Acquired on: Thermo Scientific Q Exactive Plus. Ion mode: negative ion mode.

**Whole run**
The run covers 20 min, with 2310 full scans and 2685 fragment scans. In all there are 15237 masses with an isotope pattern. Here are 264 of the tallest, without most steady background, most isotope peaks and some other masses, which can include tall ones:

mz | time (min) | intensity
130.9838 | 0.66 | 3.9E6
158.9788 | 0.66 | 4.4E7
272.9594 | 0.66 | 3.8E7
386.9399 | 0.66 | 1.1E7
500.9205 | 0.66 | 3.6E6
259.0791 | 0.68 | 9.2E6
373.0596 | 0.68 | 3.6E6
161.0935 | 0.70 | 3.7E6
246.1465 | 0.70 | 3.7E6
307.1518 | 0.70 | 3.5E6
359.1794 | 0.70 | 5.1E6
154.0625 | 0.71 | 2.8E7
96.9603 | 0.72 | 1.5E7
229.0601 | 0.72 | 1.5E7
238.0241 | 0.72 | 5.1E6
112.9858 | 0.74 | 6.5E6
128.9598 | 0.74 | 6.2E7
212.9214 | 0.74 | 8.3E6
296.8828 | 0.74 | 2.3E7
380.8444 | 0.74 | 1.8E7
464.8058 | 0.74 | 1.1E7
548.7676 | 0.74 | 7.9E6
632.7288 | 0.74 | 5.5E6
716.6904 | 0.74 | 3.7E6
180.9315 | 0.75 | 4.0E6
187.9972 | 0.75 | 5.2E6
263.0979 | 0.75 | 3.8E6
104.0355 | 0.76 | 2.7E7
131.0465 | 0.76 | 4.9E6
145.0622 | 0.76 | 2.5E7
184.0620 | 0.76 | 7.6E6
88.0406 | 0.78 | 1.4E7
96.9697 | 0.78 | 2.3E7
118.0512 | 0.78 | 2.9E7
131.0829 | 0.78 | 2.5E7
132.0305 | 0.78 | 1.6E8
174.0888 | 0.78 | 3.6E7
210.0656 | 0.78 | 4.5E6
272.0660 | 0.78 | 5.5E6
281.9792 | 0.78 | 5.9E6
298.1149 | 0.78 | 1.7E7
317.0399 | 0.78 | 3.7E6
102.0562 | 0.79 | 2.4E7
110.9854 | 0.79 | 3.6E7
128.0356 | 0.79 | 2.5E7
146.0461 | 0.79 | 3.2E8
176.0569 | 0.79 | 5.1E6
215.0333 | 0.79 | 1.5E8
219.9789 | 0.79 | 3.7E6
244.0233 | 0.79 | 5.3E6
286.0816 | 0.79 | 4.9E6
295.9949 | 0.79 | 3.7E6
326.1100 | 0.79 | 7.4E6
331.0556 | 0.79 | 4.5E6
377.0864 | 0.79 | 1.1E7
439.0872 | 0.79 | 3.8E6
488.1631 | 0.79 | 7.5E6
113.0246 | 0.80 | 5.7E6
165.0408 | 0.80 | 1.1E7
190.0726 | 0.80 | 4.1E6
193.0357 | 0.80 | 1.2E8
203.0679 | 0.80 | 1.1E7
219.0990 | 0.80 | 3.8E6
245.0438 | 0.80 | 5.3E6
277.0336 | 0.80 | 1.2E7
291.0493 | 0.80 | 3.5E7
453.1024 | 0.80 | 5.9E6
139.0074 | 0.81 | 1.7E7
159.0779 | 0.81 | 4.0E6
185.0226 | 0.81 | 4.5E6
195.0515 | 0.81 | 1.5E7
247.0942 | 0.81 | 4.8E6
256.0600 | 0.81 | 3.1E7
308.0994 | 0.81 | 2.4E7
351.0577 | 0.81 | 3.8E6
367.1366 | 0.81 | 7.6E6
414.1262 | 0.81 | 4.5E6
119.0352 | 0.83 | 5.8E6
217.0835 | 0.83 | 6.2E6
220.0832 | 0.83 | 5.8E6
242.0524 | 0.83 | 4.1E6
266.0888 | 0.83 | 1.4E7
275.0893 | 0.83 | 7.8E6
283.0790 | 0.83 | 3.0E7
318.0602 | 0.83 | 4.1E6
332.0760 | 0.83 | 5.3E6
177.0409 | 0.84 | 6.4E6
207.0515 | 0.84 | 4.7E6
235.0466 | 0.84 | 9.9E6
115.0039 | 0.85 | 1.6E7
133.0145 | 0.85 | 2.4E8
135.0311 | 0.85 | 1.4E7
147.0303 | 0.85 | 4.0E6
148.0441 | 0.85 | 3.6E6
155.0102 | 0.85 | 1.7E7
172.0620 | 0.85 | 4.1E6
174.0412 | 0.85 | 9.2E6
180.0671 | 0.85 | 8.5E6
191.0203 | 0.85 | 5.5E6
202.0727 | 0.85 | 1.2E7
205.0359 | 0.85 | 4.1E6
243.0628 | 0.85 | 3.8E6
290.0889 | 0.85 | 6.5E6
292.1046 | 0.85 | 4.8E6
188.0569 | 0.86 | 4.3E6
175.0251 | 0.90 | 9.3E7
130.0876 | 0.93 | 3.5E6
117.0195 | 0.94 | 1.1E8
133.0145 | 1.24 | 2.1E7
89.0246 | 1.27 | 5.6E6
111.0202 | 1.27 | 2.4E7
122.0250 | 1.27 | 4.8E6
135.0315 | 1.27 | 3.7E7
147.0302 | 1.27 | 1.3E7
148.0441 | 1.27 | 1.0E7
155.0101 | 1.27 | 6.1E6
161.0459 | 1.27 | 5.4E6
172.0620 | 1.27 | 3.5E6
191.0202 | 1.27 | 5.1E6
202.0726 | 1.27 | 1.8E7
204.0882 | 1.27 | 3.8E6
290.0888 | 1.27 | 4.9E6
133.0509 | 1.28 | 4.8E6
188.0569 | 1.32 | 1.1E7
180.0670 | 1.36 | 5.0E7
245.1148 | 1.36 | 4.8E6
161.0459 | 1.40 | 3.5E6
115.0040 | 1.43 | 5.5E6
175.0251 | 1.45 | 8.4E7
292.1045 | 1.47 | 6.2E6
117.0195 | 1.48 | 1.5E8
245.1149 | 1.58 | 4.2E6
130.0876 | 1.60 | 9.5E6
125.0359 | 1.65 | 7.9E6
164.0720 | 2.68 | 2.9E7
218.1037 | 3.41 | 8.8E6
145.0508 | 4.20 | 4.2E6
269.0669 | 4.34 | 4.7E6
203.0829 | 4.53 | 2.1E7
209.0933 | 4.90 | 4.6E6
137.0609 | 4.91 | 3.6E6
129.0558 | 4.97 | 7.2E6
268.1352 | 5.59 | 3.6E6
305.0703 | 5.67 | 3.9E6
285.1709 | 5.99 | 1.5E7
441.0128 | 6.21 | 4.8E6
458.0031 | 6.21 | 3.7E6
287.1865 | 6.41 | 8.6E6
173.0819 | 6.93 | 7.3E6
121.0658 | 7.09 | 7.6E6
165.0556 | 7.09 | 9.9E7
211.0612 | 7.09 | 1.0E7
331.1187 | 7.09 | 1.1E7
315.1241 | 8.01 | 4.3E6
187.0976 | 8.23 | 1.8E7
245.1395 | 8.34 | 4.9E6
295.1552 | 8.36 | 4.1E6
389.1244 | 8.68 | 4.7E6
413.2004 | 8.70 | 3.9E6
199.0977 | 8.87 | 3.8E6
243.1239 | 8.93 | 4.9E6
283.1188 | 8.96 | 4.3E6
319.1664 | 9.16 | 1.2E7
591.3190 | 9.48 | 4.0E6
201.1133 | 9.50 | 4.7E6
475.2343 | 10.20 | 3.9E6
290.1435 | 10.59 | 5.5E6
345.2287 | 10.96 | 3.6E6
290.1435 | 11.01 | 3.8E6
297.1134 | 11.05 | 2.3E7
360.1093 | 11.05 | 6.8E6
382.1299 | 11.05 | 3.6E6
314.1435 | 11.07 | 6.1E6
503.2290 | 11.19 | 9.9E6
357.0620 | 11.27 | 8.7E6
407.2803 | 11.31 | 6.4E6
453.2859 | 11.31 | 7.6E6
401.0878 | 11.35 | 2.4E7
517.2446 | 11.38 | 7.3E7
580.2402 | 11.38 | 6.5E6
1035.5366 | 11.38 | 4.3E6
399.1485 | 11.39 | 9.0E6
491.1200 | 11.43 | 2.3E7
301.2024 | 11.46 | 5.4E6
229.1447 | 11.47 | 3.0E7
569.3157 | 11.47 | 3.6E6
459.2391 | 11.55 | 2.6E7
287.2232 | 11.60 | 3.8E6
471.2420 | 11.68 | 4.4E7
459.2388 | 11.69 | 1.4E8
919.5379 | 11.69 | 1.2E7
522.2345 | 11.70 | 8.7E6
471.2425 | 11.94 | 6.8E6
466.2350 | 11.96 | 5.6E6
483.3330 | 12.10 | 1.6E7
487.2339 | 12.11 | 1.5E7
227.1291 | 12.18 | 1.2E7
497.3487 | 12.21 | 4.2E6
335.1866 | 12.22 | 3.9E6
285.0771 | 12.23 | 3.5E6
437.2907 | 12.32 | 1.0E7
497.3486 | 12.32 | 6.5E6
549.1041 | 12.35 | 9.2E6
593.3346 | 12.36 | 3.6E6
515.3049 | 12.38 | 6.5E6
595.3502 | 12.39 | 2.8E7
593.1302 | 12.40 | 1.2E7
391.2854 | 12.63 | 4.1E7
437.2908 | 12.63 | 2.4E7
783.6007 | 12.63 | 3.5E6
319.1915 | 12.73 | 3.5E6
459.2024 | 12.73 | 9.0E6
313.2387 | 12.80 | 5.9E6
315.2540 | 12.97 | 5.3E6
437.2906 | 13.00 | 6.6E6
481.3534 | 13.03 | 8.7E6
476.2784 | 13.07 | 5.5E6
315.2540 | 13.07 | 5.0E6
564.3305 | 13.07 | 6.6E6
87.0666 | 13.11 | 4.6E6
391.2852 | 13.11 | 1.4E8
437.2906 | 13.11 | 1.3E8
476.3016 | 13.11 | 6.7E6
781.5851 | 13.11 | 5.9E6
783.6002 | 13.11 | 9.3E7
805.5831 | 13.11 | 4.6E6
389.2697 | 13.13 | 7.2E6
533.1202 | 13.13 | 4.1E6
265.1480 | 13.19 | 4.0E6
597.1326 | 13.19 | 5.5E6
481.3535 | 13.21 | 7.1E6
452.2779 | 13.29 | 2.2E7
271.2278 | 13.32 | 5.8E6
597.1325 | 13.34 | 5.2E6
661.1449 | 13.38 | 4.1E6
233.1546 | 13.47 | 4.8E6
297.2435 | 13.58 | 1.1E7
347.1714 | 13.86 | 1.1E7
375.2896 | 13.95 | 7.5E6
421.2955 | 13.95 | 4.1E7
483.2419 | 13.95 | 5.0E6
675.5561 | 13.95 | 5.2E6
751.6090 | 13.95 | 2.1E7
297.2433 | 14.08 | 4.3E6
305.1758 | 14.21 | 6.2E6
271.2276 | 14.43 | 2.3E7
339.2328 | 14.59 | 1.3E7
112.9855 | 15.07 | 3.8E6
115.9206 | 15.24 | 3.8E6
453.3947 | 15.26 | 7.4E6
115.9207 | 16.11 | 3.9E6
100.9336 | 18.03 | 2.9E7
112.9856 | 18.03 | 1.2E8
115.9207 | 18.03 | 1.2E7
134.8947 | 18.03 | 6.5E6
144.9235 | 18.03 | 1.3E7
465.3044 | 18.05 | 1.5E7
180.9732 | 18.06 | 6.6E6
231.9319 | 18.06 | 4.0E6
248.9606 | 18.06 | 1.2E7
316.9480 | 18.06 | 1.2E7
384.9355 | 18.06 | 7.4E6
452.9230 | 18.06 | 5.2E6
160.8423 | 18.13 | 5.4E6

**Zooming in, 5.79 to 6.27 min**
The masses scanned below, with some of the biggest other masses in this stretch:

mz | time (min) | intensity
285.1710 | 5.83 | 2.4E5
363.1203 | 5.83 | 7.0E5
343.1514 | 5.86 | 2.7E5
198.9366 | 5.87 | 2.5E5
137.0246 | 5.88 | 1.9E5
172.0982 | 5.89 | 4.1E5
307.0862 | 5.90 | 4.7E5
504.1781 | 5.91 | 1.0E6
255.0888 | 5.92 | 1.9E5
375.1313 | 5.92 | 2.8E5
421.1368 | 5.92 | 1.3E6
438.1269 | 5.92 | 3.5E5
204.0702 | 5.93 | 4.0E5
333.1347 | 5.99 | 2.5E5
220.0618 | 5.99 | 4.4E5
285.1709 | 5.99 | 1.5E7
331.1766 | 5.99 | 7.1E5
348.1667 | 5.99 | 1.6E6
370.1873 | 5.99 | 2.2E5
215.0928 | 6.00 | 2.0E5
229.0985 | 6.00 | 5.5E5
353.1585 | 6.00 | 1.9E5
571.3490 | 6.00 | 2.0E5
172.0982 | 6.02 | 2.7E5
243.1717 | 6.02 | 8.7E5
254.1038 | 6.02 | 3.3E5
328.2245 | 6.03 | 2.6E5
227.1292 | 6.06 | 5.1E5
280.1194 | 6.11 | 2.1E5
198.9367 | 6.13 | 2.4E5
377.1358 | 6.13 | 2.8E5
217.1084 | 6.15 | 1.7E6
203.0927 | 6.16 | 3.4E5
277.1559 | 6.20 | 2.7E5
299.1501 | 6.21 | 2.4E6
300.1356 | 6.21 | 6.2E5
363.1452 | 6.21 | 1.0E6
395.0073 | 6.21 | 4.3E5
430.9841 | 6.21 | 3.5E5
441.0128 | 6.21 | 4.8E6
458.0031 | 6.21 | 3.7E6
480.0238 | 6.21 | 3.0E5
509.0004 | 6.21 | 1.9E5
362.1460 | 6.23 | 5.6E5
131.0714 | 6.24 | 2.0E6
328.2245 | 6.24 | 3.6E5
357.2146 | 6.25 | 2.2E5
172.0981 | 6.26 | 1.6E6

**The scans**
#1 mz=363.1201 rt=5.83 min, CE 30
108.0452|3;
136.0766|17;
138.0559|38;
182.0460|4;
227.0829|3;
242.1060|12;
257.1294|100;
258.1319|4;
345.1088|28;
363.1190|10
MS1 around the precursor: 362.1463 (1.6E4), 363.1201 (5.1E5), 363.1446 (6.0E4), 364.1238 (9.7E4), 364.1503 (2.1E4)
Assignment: Ion formula probably C17H19N2O7-.
Annotated peaks: 363.1190 precursor; 345.1088 C17H17N2O6- (H2O lost); 257.1294 C15H17N2O2- (C2H2O5 lost); 242.1060 C14H14N2O2-•; 182.0460 C8H8NO4- (C9H11NO3 lost); 138.0559 C7H8NO2-; 136.0766 C8H10NO-

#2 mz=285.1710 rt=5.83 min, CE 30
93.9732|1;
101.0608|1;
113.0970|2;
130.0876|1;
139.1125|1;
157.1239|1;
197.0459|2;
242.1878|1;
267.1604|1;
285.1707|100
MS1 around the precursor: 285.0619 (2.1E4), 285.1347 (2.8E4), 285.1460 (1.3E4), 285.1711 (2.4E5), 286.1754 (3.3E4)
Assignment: Ion formula probably C15H25O5-.
Annotated peaks: 285.1707 precursor; 267.1604 C15H23O4- (H2O lost); 157.1239 C9H17O2- (C6H8O3 lost); 139.1125 C9H15O- (C6H10O4 lost); 113.0970 C7H13O- (C8H12O4 lost); 101.0608 C5H9O2- (C10H16O3 lost)
Possible structures for C15H26O5 [M-H]- (probability): 10-oxo-10-(oxolan-2-ylmethoxy)decanoic acid, O=C(O)CCCCCCCCC(=O)OCC1CCCO1 0.12; none of these 0.88

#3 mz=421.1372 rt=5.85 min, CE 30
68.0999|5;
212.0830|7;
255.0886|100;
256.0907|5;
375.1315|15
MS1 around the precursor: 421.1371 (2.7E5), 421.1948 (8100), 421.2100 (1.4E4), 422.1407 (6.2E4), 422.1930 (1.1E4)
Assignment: Composition C18H21N4O8-; not identified further. Class: Pteridines and derivatives.
Annotated peaks: 375.1315 C17H19N4O6- (CH2O2 lost); 212.0830 C12H10N3O-

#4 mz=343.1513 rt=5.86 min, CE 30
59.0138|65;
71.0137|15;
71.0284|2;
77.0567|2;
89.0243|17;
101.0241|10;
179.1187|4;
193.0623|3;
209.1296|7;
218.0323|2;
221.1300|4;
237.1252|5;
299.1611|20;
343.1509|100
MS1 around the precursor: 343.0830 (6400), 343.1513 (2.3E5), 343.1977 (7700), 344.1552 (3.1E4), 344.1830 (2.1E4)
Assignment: Ion formula probably C15H23N2O7-.
Annotated peaks: 343.1509 precursor; 299.1611 C14H23N2O5- (CO2 lost); 237.1252 C12H17N2O3- (C3H6O4 lost); 221.1300 C12H17N2O2- (C3H6O5 lost); 209.1296 C11H17N2O2- (C4H6O5 lost); 193.0623 C9H9N2O3- (C6H14O4 lost); 179.1187 C10H15N2O- (C5H8O6 lost); 101.0241 C4H5O3-; 89.0243 C3H5O3-; 71.0137 C3H3O2-; 59.0138 C2H3O2-

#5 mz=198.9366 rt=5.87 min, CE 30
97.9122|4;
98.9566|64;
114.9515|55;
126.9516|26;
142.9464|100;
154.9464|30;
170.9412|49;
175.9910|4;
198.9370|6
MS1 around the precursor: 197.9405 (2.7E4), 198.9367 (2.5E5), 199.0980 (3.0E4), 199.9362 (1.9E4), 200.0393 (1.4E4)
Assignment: Likely inorganic or metal-containing ion.

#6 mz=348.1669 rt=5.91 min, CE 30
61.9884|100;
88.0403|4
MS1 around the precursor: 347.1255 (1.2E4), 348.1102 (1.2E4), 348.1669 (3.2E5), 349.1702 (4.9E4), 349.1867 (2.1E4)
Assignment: Composition C15H26NO8-; not identified further.
Annotated peaks: 88.0403 C3H6NO2-

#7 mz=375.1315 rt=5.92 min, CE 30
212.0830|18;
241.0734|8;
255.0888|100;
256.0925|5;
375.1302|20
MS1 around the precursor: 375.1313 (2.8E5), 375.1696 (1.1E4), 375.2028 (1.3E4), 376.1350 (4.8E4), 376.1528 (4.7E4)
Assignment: Comes out with scan 3, and the two masses fit one molecule, C17H20N4O6, as [M+HCOO]- there and [M-H]- here. Putatively Riboflavin (C17H20N4O6, [M-H]-): Cc1cc2nc3c(O)nc(=O)nc-3n(CC(O)C(O)C(O)CO)c2cc1C. Compound class: Organoheterocyclic compounds > Pteridines and derivatives.
Annotated peaks: 375.1302 precursor; 255.0888 C13H11N4O2- from *Cn1c2nc(=O)nc(O)c-2nc2cc(C)c(C)cc21; 241.0734 C12H9N4O2- from *n1c2nc(=O)nc(O)c-2nc2cc(C)c(C)cc21; 212.0830 C12H10N3O- (C5H9NO5 lost)

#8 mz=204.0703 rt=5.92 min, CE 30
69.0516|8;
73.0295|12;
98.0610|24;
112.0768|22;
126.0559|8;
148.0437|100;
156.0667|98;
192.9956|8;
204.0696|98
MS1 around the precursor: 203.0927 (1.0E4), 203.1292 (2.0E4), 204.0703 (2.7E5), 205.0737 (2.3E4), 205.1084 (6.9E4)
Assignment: Composition C8H14NO3S-; not identified further. Class: Carboxylic acids and derivatives.
Annotated peaks: 204.0696 precursor; 156.0667 C7H10NO3- (CH4S lost); 148.0437 C5H10NO2S- (C3H4O lost); 126.0559 C6H8NO2- (C2H6OS lost); 112.0768 C6H10NO- (C2H4O2S lost); 98.0610 C5H8NO- (C3H6O2S lost); 73.0295 C3H5O2- (C5H9NOS lost)

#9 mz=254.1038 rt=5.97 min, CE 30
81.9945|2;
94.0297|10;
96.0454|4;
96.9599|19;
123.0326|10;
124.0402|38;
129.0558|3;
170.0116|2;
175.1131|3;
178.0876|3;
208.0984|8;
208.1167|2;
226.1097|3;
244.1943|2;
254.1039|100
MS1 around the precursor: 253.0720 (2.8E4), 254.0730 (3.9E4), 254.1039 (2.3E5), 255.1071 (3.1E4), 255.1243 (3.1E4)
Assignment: Composition C12H16NO5-; not identified further.
Annotated peaks: 254.1039 precursor; 208.0984 C11H14NO3- (CH2O2 lost); 178.0876 C10H12NO2- (C2H4O3 lost); 129.0558 C6H9O3- (C6H7NO2 lost); 124.0402 C6H6NO2- (C6H10O3 lost); 123.0326 C6H5NO2-•; 96.0454 C5H6NO- (C7H10O4 lost); 94.0297 C5H4NO- (C7H12O4 lost)

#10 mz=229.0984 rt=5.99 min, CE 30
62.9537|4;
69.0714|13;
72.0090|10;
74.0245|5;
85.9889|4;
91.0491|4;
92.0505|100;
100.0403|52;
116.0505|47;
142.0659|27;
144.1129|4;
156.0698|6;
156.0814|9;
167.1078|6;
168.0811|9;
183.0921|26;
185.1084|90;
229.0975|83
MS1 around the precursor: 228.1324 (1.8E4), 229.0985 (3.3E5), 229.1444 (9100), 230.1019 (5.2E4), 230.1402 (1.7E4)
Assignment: [M-H]- of Tetrahydroharman-3-carboxylic acid (C13H14N2O2); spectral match. CC1NC(C(=O)O)Cc2c1[nH]c1ccccc21. (Harmala alkaloids).
Annotated peaks: 229.0975 precursor; 185.1084 C12H13N2- (CO2 lost); 183.0921 C12H11N2- (CH2O2 lost); 168.0811 C12H10N- (CH3NO2 lost); 156.0814 C11H10N- (C2H3NO2 lost); 142.0659 C10H8N- (C3H5NO2 lost); 116.0505 C8H6N- (C5H7NO2 lost); 100.0403 C4H6NO2- (C9H7N lost); 92.0505 C6H6N- (C7H7NO2 lost); 74.0245 C2H4NO2- glycinate; 72.0090 C2H2NO2- (C11H11N lost)

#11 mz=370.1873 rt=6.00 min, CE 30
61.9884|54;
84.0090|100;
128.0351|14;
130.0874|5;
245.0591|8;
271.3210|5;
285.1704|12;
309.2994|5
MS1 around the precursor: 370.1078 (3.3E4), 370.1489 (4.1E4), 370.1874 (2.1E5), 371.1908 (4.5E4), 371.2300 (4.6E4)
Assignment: Level 4: C18H28NO7-.
Annotated peaks: 285.1704 C15H25O5- (C3H3NO2 lost); 130.0874 C6H12NO2-; 128.0351 C5H6NO3-; 84.0090 C3H2NO2-

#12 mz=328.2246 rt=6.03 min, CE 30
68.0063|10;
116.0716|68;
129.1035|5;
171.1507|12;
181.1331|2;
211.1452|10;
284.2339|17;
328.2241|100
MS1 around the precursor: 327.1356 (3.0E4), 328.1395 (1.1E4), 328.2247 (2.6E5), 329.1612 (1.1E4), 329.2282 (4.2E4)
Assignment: C16H30N3O4-; most likely C16H31N3O4 as [M-H]-. No structure assigned.
Annotated peaks: 328.2241 precursor; 284.2339 C15H30N3O2- (CO2 lost); 211.1452 C11H19N2O2- (C5H11NO2 lost); 171.1507 C9H19N2O- (C7H11NO3 lost); 129.1035 C6H13N2O- (C10H17NO3 lost); 116.0716 C5H10NO2-

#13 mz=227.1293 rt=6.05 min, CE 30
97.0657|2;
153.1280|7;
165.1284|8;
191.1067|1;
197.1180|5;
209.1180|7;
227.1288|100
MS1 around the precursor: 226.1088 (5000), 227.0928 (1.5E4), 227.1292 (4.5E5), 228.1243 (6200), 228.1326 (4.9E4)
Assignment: C12H19O4-; most likely C12H20O4 as [M-H]-. No structure assigned.
Annotated peaks: 227.1288 precursor; 209.1180 C12H17O3- (H2O lost); 197.1180 C11H17O3- (CH2O lost); 165.1284 C11H17O- (CH2O3 lost); 153.1280 C10H17O- (C2H2O3 lost); 97.0657 C6H9O- (C6H10O3 lost)

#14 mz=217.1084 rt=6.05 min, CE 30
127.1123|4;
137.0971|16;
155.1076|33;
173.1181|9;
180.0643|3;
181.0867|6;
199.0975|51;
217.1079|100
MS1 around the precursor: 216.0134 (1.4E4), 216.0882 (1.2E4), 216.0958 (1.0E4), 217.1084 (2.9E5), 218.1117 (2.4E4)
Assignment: Composition C10H17O5-; not identified further.
Annotated peaks: 217.1079 precursor; 199.0975 C10H15O4- (H2O lost); 181.0867 C10H13O3- (2 H2O lost); 173.1181 C9H17O3- (CO2 lost); 155.1076 C9H15O2- (CH2O3 lost); 137.0971 C9H13O- (CH4O4 lost); 127.1123 C8H15O- (C2H2O4 lost)

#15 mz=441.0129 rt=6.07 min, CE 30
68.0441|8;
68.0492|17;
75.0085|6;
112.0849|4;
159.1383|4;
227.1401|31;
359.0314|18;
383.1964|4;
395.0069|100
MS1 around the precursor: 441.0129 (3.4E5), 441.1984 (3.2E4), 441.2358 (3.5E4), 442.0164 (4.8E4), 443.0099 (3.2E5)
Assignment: Ion formula probably C13H20Cl3O10-.
Annotated peaks: 395.0069 C12H18Cl3O8- (CH2O2 lost); 359.0314 C12H17Cl2O8- (CH3ClO2 lost); 75.0085 C2H3O3-

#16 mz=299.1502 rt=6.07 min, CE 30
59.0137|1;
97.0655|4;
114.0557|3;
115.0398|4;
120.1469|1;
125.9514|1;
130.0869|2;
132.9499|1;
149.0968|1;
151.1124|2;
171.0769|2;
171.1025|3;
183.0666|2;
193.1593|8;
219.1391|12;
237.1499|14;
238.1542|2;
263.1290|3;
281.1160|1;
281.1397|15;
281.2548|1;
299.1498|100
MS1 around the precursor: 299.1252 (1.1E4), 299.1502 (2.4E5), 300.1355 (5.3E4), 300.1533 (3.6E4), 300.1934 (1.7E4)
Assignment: C15H23O6-; most likely C15H24O6 as [M-H]-. No structure assigned.
Annotated peaks: 299.1498 precursor; 281.1397 C15H21O5- (H2O lost); 263.1290 C15H19O4- (2 H2O lost); 237.1499 C14H21O3- (CH2O3 lost); 219.1391 C14H19O2- (CH4O4 lost); 193.1593 C13H21O- (C2H2O5 lost); 183.0666 C9H11O4- (C6H12O2 lost); 171.1025 C9H15O3- (C6H8O3 lost); 151.1124 C10H15O- (C5H8O5 lost); 149.0968 C10H13O- (C5H10O5 lost); 115.0398 C5H7O3- (C10H16O3 lost); 97.0655 C6H9O-; 59.0137 C2H3O2-
Possible structures for C15H24O6 [M-H]- (probability): 3-[3,5-bis(2-carboxyethyl)cyclohexyl]propanoic acid, O=C(O)CCC1CC(CCC(=O)O)CC(CCC(=O)O)C1 0.07; CC(O)C1CC(=O)C(CCCCCCC(=O)O)C1C(=O)O 0.04; none of these 0.89

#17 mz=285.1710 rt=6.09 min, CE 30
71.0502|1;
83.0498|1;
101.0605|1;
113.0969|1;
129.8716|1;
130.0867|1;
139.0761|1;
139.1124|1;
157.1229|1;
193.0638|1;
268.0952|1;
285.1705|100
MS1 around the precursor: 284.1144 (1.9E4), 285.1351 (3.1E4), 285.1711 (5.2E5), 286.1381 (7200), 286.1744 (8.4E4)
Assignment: C15H25O5-; most likely C15H26O5 as [M-H]-. No structure assigned.
Annotated peaks: 285.1705 precursor; 157.1229 C9H17O2- (C6H8O3 lost); 139.1124 C9H15O- (C6H10O4 lost); 139.0761 C8H11O2- (C7H14O3 lost); 113.0969 C7H13O- (C8H12O4 lost); 101.0605 C5H9O2- (C10H16O3 lost); 83.0498 C5H7O-; 71.0502 C4H7O-

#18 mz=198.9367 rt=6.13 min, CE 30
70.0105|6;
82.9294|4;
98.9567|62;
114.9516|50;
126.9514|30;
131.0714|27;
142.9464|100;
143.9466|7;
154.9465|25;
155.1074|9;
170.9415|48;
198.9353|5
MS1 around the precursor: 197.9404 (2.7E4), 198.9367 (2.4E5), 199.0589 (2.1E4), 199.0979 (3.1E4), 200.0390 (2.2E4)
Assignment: Likely inorganic or metal-containing ion.

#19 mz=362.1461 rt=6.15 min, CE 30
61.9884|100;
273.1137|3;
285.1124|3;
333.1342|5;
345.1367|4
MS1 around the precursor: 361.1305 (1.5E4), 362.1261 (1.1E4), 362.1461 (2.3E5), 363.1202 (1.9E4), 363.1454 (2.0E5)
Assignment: Comes out with scan 16, and together they fit one molecule, C15H24O6, as [M-H]- there and [M+NO3]- here. The ion is then C15H24NO9-.

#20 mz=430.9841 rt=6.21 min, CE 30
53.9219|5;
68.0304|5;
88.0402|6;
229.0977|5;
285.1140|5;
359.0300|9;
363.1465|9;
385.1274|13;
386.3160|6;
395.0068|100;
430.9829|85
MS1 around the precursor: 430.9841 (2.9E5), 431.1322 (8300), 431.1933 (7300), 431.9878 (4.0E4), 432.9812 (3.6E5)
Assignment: Elutes with scan 15, and together they fit one molecule, C12H19Cl3O8, as [M+HCOO]- there and [M+Cl]- here. Tentatively Sucralose, OCC1OC(OC2(CCl)OC(CCl)C(O)C2O)C(O)C(O)C1Cl or a related isomer (C12H19Cl3O8, [M+Cl]-). This ion alone may not settle the call.
Annotated peaks: 430.9829 precursor; 395.0068 C12H18Cl3O8- (HCl lost)

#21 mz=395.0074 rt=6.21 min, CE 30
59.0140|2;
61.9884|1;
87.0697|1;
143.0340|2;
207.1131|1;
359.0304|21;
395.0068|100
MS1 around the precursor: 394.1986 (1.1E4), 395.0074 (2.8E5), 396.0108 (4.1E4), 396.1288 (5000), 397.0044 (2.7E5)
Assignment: Elutes with scan 20, and together they fit one molecule, C12H19Cl3O8, as [M+Cl]- there and [M-H]- here. Tentatively Sucralose, OCC1OC(OC2(CCl)OC(CCl)C(O)C2O)C(O)C(O)C1Cl or a related isomer (C12H19Cl3O8, [M-H]-). Class: Organooxygen compounds.
Annotated peaks: 395.0068 precursor; 359.0304 C12H17Cl2O8- (HCl lost); 143.0340 C6H7O4-; 59.0140 C2H3O2-

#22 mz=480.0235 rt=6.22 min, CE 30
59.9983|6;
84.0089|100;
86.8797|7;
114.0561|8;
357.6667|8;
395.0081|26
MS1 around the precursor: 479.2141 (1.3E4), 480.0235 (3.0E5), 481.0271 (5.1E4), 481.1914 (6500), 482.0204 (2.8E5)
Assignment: No formula scored well. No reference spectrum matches.

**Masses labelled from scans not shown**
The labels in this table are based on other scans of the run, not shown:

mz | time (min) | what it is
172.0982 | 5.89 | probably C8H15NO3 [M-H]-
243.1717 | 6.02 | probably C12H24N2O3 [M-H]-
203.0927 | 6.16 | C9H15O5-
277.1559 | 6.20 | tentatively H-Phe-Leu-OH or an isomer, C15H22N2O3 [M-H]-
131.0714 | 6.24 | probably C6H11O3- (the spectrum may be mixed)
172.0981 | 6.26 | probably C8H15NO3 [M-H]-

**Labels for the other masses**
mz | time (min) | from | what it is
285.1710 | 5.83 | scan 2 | tentatively C15H25O5-
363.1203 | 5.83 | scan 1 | tentatively C17H19N2O7-
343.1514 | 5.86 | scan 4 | tentatively C15H23N2O7-
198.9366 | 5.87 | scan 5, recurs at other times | probably an inorganic or metal-containing ion (perhaps background, or a peak's tail)
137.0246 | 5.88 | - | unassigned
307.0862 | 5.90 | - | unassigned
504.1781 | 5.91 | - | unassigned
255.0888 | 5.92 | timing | probably an in-source fragment of the molecule that gives 375.1313 (putatively Riboflavin)
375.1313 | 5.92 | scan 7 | putatively Riboflavin, C17H20N4O6 [M-H]-
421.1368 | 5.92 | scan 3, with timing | probably [M+HCOO]- of the molecule that gives 375.1313 (putatively Riboflavin)
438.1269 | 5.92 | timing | probably [M+NO3]- of the molecule that gives 375.1313 (putatively Riboflavin)
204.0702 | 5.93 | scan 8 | C8H14NO3S-
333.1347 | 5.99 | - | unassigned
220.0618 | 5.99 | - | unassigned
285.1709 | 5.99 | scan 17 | probably C15H26O5 [M-H]-
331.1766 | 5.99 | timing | probably [M+HCOO]- of the molecule that gives 285.1709 (C15H26O5)
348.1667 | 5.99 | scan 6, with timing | probably [M+NO3]- of the molecule that gives 285.1709 (C15H26O5)
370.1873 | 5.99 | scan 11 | C18H28NO7-
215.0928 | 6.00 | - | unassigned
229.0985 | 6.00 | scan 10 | putatively Tetrahydroharman-3-carboxylic acid, C13H14N2O2 [M-H]-
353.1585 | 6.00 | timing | probably [M-H+HCOONa]- of the molecule that gives 285.1709 (C15H26O5)
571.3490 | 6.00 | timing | probably [2M-H]- of the molecule that gives 285.1709 (C15H26O5)
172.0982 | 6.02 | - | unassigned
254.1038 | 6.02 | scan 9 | C12H16NO5-
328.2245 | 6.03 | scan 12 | probably C16H31N3O4 [M-H]-
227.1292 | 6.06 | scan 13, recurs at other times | probably C12H20O4 [M-H]- (perhaps background, or a peak's tail)
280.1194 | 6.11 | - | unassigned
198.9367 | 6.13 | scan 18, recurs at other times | probably an inorganic or metal-containing ion (perhaps background, or a peak's tail)
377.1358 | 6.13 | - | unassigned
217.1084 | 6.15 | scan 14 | C10H17O5-
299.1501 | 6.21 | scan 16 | probably C15H24O6 [M-H]-
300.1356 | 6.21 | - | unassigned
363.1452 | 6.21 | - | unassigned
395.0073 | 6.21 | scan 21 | tentatively Sucralose or an isomer, C12H19Cl3O8 [M-H]-
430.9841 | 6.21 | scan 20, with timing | probably [M+Cl]- of the molecule that gives 395.0073 (tentatively Sucralose or an isomer)
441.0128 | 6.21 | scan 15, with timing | probably [M+HCOO]- of the molecule that gives 395.0073 (tentatively Sucralose or an isomer)
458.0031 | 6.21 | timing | probably [M+NO3]- of the molecule that gives 395.0073 (tentatively Sucralose or an isomer)
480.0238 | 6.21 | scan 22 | unassigned
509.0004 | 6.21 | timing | probably [M+CF3COO]- of the molecule that gives 395.0073 (tentatively Sucralose or an isomer)
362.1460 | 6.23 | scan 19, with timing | probably [M+NO3]- of the molecule that gives 299.1501 (C15H24O6)
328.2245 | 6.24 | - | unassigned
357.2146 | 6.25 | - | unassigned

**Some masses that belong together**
- At 5.92 min, 4 masses probably come from one molecule, putatively Riboflavin (C17H20N4O6): 375.1313 [M-H]-, 421.1368 [M+HCOO]-, 438.1269 [M+NO3]- and 255.0888 fragment.
- At 5.99 min, 5 masses probably come from one molecule, C15H26O5: 285.1709 [M-H]-, 331.1766 [M+HCOO]-, 348.1667 [M+NO3]-, 353.1585 [M-H+HCOONa]- and 571.3490 [2M-H]-.
- At 6.21 min, 5 masses probably come from one molecule, tentatively Sucralose or an isomer (C12H19Cl3O8): 395.0073 [M-H]-, 441.0128 [M+HCOO]-, 430.9841 [M+Cl]-, 458.0031 [M+NO3]- and 509.0004 [M+CF3COO]-.
- At 6.21 min, 2 masses probably come from one molecule, C15H24O6: 299.1501 [M-H]- and 362.1460 [M+NO3]-.